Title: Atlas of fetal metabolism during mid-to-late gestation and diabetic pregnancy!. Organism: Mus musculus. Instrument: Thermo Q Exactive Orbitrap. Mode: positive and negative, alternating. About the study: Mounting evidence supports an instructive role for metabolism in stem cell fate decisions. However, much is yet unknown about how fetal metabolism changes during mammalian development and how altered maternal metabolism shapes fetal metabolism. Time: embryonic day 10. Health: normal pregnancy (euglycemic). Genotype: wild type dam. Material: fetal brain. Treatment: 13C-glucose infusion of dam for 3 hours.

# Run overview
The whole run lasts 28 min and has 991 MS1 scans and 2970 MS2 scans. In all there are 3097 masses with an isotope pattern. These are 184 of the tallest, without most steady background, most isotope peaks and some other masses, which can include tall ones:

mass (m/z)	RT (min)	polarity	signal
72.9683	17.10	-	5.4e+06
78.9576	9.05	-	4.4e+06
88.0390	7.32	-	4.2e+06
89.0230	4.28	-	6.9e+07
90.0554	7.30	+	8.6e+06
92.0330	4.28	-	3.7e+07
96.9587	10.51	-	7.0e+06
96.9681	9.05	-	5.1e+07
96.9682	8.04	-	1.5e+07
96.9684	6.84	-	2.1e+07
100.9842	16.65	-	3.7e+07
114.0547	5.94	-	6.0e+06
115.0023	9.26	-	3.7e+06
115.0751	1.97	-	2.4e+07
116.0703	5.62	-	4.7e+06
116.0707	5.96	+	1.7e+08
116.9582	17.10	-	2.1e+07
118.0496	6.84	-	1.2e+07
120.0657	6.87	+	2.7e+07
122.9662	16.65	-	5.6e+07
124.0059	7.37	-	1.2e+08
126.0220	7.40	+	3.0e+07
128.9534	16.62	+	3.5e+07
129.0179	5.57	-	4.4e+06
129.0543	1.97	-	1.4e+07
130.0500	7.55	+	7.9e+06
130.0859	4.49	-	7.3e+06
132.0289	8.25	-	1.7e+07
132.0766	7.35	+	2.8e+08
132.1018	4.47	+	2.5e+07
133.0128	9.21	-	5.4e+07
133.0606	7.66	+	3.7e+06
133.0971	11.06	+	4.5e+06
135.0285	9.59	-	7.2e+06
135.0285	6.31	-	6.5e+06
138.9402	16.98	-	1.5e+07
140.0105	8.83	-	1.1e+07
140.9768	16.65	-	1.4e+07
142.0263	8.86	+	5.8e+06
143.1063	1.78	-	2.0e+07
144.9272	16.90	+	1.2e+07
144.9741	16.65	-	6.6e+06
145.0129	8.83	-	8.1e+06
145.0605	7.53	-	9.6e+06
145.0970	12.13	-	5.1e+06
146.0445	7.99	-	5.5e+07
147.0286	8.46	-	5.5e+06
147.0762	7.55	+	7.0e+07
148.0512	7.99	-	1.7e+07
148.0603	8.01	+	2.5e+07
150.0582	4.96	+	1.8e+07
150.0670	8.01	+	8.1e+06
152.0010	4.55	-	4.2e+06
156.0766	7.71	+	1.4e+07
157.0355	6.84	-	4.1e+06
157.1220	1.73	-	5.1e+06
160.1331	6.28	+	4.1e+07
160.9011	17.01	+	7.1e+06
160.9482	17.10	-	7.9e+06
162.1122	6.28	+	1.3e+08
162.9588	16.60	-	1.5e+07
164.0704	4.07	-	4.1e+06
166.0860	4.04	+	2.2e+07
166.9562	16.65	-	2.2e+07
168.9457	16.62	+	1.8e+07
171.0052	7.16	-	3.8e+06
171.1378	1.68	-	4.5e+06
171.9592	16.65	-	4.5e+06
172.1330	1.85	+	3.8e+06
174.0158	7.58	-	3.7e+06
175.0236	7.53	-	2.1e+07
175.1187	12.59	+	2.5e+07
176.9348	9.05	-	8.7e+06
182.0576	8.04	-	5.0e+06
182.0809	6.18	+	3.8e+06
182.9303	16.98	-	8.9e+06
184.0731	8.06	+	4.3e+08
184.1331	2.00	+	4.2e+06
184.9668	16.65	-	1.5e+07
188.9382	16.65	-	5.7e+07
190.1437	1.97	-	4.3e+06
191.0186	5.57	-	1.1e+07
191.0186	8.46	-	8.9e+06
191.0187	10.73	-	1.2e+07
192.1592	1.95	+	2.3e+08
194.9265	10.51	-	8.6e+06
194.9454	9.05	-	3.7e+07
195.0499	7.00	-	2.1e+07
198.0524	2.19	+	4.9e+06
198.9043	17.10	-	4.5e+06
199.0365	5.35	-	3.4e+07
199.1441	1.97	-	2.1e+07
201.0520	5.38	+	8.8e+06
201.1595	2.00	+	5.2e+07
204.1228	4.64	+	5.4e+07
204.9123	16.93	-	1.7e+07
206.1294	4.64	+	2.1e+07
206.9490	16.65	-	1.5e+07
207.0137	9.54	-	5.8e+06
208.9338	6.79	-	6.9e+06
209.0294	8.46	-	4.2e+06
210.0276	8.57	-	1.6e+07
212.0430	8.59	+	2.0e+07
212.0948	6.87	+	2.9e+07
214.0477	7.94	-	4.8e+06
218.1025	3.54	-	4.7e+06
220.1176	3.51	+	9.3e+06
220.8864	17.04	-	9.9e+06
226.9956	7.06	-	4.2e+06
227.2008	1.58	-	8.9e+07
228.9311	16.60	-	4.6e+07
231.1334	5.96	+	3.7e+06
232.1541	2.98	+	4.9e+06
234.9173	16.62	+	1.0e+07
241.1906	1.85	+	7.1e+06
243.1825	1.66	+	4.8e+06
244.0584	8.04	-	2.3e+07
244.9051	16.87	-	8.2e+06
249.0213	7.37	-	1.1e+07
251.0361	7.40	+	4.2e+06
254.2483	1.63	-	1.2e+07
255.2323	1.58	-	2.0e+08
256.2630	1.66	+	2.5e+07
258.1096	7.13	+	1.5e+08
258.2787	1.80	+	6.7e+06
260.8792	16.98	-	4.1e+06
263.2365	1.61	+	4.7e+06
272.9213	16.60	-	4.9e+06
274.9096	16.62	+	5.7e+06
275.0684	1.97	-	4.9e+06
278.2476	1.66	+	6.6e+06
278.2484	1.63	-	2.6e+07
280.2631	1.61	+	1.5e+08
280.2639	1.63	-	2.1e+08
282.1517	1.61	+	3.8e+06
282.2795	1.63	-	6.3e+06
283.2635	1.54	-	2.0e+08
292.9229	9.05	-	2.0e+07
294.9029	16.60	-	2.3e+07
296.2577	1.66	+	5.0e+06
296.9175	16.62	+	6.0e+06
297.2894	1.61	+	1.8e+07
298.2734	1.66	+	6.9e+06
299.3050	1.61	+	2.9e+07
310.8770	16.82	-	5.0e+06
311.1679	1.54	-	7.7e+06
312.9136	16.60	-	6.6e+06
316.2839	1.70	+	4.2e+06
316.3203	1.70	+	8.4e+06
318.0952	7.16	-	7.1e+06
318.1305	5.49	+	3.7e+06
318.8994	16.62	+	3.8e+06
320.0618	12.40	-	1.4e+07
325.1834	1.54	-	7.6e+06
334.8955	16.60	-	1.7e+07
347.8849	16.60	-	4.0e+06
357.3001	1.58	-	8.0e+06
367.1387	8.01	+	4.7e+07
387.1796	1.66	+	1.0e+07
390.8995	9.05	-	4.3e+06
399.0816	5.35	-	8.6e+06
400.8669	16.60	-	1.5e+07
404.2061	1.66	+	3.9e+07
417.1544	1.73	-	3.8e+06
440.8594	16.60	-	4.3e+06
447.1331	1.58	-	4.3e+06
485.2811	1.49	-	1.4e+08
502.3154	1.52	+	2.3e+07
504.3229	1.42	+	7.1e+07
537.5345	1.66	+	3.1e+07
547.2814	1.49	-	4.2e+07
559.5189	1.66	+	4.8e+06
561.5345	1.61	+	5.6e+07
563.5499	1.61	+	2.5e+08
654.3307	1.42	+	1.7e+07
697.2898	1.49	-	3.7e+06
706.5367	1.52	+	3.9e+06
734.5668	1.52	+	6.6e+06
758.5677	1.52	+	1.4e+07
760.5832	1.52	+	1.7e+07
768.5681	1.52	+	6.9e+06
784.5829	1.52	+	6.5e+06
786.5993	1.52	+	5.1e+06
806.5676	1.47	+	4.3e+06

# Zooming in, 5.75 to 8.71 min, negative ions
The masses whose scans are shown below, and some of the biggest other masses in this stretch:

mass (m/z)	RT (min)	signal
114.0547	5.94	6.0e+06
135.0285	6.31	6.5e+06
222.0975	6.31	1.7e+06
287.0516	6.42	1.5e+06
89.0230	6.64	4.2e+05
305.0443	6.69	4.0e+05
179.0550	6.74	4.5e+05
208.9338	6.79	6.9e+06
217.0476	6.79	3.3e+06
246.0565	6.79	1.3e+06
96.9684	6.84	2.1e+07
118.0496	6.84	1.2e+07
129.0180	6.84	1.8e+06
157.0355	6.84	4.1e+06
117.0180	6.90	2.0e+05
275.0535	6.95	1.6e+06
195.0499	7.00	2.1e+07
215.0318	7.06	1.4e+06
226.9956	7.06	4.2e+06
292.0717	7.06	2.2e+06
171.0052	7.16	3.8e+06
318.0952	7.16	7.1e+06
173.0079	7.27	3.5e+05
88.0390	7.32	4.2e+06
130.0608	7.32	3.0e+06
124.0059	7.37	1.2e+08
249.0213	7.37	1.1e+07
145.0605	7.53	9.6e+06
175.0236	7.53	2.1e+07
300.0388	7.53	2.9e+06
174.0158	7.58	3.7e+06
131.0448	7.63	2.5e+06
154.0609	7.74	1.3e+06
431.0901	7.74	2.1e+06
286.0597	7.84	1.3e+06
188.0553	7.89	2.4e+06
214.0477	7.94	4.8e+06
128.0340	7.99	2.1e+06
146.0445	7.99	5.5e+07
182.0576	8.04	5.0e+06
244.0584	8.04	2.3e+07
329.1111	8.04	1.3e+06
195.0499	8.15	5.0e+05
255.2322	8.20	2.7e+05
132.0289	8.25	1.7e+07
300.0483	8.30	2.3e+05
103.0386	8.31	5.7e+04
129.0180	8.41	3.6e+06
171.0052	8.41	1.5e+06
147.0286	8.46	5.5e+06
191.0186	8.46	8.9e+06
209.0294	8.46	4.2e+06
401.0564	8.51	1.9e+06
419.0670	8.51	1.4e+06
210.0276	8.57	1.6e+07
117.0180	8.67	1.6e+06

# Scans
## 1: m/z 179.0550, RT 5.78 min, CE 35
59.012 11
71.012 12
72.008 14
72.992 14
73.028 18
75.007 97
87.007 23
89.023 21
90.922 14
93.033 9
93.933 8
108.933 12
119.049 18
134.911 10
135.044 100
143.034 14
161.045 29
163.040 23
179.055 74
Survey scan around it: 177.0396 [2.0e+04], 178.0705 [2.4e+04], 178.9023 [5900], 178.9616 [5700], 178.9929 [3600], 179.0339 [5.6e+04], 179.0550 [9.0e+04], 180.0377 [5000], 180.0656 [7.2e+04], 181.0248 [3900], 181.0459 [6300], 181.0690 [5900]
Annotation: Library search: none. Formula: undetermined. Neutral losses: H2O to 161.045, 2 H2O to 143.034.

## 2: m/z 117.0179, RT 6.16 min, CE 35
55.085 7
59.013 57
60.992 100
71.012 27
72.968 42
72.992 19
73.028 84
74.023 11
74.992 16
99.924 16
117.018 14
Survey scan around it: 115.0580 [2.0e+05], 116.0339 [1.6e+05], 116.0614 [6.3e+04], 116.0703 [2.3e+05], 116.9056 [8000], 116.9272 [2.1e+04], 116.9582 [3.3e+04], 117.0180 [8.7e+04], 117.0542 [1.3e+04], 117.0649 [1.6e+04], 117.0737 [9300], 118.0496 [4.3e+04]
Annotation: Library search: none. Formula: undetermined. Neutral losses: CO2 to 73.028. The spectrum may be mixed.

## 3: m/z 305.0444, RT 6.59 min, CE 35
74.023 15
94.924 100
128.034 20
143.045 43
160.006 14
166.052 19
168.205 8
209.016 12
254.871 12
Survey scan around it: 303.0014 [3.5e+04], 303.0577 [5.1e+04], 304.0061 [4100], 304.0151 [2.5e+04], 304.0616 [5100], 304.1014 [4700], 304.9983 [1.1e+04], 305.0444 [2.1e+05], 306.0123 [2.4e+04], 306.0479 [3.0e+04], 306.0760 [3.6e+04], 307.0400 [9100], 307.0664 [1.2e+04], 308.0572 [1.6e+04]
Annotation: Tentative composition C10H13N2O7S-. A better scan would help confirm this.

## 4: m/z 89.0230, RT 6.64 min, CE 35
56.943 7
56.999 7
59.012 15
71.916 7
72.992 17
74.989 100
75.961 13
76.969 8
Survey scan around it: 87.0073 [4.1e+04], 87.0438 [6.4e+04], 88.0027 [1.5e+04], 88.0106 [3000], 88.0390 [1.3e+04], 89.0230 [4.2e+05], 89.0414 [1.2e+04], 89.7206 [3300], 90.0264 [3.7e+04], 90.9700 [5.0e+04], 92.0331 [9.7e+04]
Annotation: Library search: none. Formula: undetermined. Neutral losses: CH2O to 59.012. Fragments with one fitting formula: 56.999 C2HO2-.

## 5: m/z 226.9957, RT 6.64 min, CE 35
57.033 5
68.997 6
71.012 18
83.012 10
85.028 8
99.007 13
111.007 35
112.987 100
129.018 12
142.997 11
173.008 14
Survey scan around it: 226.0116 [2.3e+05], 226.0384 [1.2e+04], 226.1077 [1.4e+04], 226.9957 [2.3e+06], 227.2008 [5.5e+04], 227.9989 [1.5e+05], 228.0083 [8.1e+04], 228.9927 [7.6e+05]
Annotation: Composition C6H8ClO7-; not identified further. Another ion of the same compound would help confirm this.

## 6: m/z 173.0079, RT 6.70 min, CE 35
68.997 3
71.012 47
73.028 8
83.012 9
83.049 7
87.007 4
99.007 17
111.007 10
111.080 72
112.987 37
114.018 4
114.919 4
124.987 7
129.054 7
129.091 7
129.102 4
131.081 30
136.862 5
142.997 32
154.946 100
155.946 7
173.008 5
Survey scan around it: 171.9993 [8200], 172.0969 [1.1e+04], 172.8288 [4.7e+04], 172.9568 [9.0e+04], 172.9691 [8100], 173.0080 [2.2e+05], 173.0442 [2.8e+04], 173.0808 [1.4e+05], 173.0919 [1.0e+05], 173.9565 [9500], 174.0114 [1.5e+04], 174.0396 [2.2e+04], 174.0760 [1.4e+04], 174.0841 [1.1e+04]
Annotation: Composition C6H5O6-; not identified further. A better scan would help confirm this. The spectrum may be mixed.

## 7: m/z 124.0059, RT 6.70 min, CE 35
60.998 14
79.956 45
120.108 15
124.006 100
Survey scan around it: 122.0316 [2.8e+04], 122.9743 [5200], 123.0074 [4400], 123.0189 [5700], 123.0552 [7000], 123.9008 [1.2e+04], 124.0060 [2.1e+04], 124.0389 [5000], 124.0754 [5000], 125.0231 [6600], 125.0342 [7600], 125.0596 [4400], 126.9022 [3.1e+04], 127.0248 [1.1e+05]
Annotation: Likely inorganic or metal-containing ion. A better scan would help confirm this. Confidence 0.78. The spectrum may be mixed.

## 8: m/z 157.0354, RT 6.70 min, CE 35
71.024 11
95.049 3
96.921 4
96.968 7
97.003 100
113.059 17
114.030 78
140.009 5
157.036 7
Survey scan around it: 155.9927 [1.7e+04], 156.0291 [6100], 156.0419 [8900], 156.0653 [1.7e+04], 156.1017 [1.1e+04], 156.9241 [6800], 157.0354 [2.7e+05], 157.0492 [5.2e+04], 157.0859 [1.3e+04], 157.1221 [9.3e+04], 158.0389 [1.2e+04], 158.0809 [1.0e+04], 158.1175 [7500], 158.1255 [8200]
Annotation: Tentative composition C4H5N4O3-. This spectrum alone may not be enough to confirm it.

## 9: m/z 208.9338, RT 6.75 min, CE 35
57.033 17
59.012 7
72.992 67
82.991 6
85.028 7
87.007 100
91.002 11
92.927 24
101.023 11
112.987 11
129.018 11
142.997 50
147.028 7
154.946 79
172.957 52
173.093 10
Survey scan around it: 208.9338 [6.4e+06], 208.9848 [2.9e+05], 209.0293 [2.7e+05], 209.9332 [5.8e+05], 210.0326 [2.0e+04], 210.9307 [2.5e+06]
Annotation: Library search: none. Formula: undetermined. Neutral losses: HCl to 172.957.

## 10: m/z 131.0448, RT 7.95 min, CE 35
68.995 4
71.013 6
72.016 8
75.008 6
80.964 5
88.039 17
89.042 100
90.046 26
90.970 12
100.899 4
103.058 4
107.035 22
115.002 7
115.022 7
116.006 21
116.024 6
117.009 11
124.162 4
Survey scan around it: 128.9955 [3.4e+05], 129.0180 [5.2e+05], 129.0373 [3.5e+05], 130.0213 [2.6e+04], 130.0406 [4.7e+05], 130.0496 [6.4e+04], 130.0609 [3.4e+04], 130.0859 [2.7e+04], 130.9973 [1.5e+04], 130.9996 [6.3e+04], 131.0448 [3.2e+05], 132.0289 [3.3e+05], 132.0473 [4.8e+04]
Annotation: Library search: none. Formula: undetermined. Neutral losses: HNCO to 88.039.

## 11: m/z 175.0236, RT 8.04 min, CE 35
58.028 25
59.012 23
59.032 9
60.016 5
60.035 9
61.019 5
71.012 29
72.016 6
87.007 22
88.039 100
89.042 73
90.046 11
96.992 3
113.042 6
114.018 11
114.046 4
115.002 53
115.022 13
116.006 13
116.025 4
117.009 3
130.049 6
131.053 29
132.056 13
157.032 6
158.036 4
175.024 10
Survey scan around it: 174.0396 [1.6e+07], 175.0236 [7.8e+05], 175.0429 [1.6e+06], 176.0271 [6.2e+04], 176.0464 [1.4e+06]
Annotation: Tentative composition C6H7O6-. Some main peaks are unassigned, so the spectrum may be mixed. The spectrum may be mixed.

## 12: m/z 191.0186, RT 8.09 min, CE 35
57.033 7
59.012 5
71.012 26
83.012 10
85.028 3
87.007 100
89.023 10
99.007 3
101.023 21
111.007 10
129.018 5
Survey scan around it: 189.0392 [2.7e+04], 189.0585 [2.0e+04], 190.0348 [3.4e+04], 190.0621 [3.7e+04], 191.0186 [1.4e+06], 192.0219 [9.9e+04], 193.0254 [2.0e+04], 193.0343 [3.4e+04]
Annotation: Composition C6H7O7-; not identified further.

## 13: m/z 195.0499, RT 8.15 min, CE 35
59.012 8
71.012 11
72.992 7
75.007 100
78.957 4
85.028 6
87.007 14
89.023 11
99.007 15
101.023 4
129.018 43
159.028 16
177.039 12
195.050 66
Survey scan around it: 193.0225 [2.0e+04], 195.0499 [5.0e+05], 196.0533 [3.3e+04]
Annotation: Composition C6H11O7-; not identified further. A better scan would help confirm this.

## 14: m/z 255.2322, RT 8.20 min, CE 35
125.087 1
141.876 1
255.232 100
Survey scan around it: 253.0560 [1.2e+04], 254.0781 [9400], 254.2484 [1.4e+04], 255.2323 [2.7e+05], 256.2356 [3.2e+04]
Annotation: Tentative composition C16H31O2-. A better scan would help confirm this.

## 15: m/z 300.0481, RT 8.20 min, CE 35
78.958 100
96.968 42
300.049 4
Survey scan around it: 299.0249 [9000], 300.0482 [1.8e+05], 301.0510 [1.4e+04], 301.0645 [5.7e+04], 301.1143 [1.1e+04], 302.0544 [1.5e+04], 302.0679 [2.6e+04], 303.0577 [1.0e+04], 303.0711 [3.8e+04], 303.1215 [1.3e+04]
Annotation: Composition C8H15NO9P-; not identified further. A better scan would help confirm this.

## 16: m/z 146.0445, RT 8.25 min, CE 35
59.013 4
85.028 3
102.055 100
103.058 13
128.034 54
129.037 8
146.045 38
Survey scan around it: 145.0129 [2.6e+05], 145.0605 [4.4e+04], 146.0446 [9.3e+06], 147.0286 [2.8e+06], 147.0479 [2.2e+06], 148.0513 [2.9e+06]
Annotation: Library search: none. Formula: undetermined. Neutral losses: H2O to 128.034, CO2 to 102.055.

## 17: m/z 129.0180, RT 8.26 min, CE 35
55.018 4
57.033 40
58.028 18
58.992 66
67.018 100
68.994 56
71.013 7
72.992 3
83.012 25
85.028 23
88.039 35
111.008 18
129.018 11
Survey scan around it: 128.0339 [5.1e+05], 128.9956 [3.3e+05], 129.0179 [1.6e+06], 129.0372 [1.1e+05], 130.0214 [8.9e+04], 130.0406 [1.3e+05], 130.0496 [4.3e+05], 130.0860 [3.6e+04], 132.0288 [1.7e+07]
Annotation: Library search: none. Formula: undetermined. Neutral losses: H2O to 111.008, CO2 to 85.028, CH2O2 to 83.012.

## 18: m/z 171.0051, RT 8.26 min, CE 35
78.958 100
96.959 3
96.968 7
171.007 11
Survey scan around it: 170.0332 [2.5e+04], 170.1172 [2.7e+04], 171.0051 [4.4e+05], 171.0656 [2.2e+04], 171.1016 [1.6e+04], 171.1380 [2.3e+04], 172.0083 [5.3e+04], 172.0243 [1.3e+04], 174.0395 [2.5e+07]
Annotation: Ion C3H8O6P-, likely [M-H]- of C3H9O6P; structure open.

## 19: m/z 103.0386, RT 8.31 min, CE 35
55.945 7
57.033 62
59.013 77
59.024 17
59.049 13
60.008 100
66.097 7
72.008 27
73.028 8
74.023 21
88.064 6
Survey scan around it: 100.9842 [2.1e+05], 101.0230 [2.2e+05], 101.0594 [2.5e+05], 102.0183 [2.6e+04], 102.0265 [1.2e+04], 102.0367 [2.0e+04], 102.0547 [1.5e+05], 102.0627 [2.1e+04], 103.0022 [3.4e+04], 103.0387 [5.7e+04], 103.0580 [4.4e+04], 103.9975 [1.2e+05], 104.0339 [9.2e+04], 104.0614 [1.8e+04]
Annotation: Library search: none. Formula: undetermined. Neutral losses: CH2O2 to 57.033. The spectrum may be mixed.

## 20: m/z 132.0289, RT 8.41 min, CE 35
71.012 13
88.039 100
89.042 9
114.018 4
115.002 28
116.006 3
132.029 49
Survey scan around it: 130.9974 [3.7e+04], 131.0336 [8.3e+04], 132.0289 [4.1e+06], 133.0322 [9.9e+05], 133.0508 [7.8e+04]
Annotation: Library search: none. Formula: undetermined. Neutral losses: NH3 to 115.002, CO2 to 88.039.

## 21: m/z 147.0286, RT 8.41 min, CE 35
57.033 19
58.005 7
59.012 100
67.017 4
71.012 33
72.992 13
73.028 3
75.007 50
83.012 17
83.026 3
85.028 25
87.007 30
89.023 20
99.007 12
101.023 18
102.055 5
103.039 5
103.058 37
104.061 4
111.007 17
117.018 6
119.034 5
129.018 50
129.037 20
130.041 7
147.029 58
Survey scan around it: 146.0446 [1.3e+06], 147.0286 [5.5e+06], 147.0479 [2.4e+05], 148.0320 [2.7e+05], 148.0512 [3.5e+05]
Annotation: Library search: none. Formula: undetermined. Neutral losses: H2O to 129.018, 2 H2O to 111.007, CH2O2 to 101.023, C2H4O2 to 87.007.

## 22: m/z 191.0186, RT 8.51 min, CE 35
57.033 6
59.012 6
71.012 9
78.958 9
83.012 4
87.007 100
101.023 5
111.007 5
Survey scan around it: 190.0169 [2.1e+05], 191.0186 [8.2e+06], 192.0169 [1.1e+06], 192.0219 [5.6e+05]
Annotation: Ion C6H7O7-, likely [M-H]- of C6H8O7; structure open.

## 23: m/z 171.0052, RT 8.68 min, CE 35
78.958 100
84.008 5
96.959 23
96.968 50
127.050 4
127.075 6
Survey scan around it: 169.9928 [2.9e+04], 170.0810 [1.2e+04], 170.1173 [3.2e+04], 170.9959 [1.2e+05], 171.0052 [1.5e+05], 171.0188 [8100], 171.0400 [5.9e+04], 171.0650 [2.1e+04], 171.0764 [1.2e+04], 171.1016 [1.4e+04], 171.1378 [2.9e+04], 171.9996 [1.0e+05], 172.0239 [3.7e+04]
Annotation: Composition C3H8O6P-; not identified further. The spectrum may be mixed.

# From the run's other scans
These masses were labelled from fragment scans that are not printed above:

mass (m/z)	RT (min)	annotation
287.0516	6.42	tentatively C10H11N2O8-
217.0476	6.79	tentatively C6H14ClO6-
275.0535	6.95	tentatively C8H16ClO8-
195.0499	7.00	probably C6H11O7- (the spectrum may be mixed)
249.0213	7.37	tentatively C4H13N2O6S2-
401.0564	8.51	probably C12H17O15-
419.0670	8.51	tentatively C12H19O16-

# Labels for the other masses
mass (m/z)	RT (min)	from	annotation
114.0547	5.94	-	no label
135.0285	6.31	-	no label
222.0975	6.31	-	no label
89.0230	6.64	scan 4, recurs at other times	no label (perhaps background, or a peak's tail)
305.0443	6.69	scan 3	tentatively C10H13N2O7S-
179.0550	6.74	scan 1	no label
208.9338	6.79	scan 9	no label
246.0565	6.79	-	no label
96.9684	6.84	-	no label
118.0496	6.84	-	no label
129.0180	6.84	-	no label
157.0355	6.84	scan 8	tentatively C4H5N4O3-
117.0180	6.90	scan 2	no label
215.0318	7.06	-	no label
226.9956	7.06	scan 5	probably C6H8ClO7-
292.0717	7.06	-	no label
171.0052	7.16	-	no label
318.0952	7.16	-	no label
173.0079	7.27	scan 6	probably C6H5O6- (the spectrum may be mixed)
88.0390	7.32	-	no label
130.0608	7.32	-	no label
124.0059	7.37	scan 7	probably an inorganic or metal-containing ion
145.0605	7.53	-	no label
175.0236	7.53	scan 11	tentatively C6H7O6- (the spectrum may be mixed)
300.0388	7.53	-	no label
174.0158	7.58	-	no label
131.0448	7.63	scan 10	no label
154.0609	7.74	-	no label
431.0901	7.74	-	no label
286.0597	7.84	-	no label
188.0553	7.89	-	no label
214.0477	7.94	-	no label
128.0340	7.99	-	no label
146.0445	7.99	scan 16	no label
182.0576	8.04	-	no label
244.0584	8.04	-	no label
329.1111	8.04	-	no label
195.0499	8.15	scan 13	probably C6H11O7-
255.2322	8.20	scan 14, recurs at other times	tentatively C16H31O2- (perhaps background, or a peak's tail)
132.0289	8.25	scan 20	no label
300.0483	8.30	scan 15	probably C8H15NO9P-
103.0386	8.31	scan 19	no label
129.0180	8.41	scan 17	no label
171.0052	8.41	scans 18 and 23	probably C3H9O6P [M-H]-
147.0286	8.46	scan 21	no label
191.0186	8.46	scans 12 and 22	probably C6H8O7 [M-H]-
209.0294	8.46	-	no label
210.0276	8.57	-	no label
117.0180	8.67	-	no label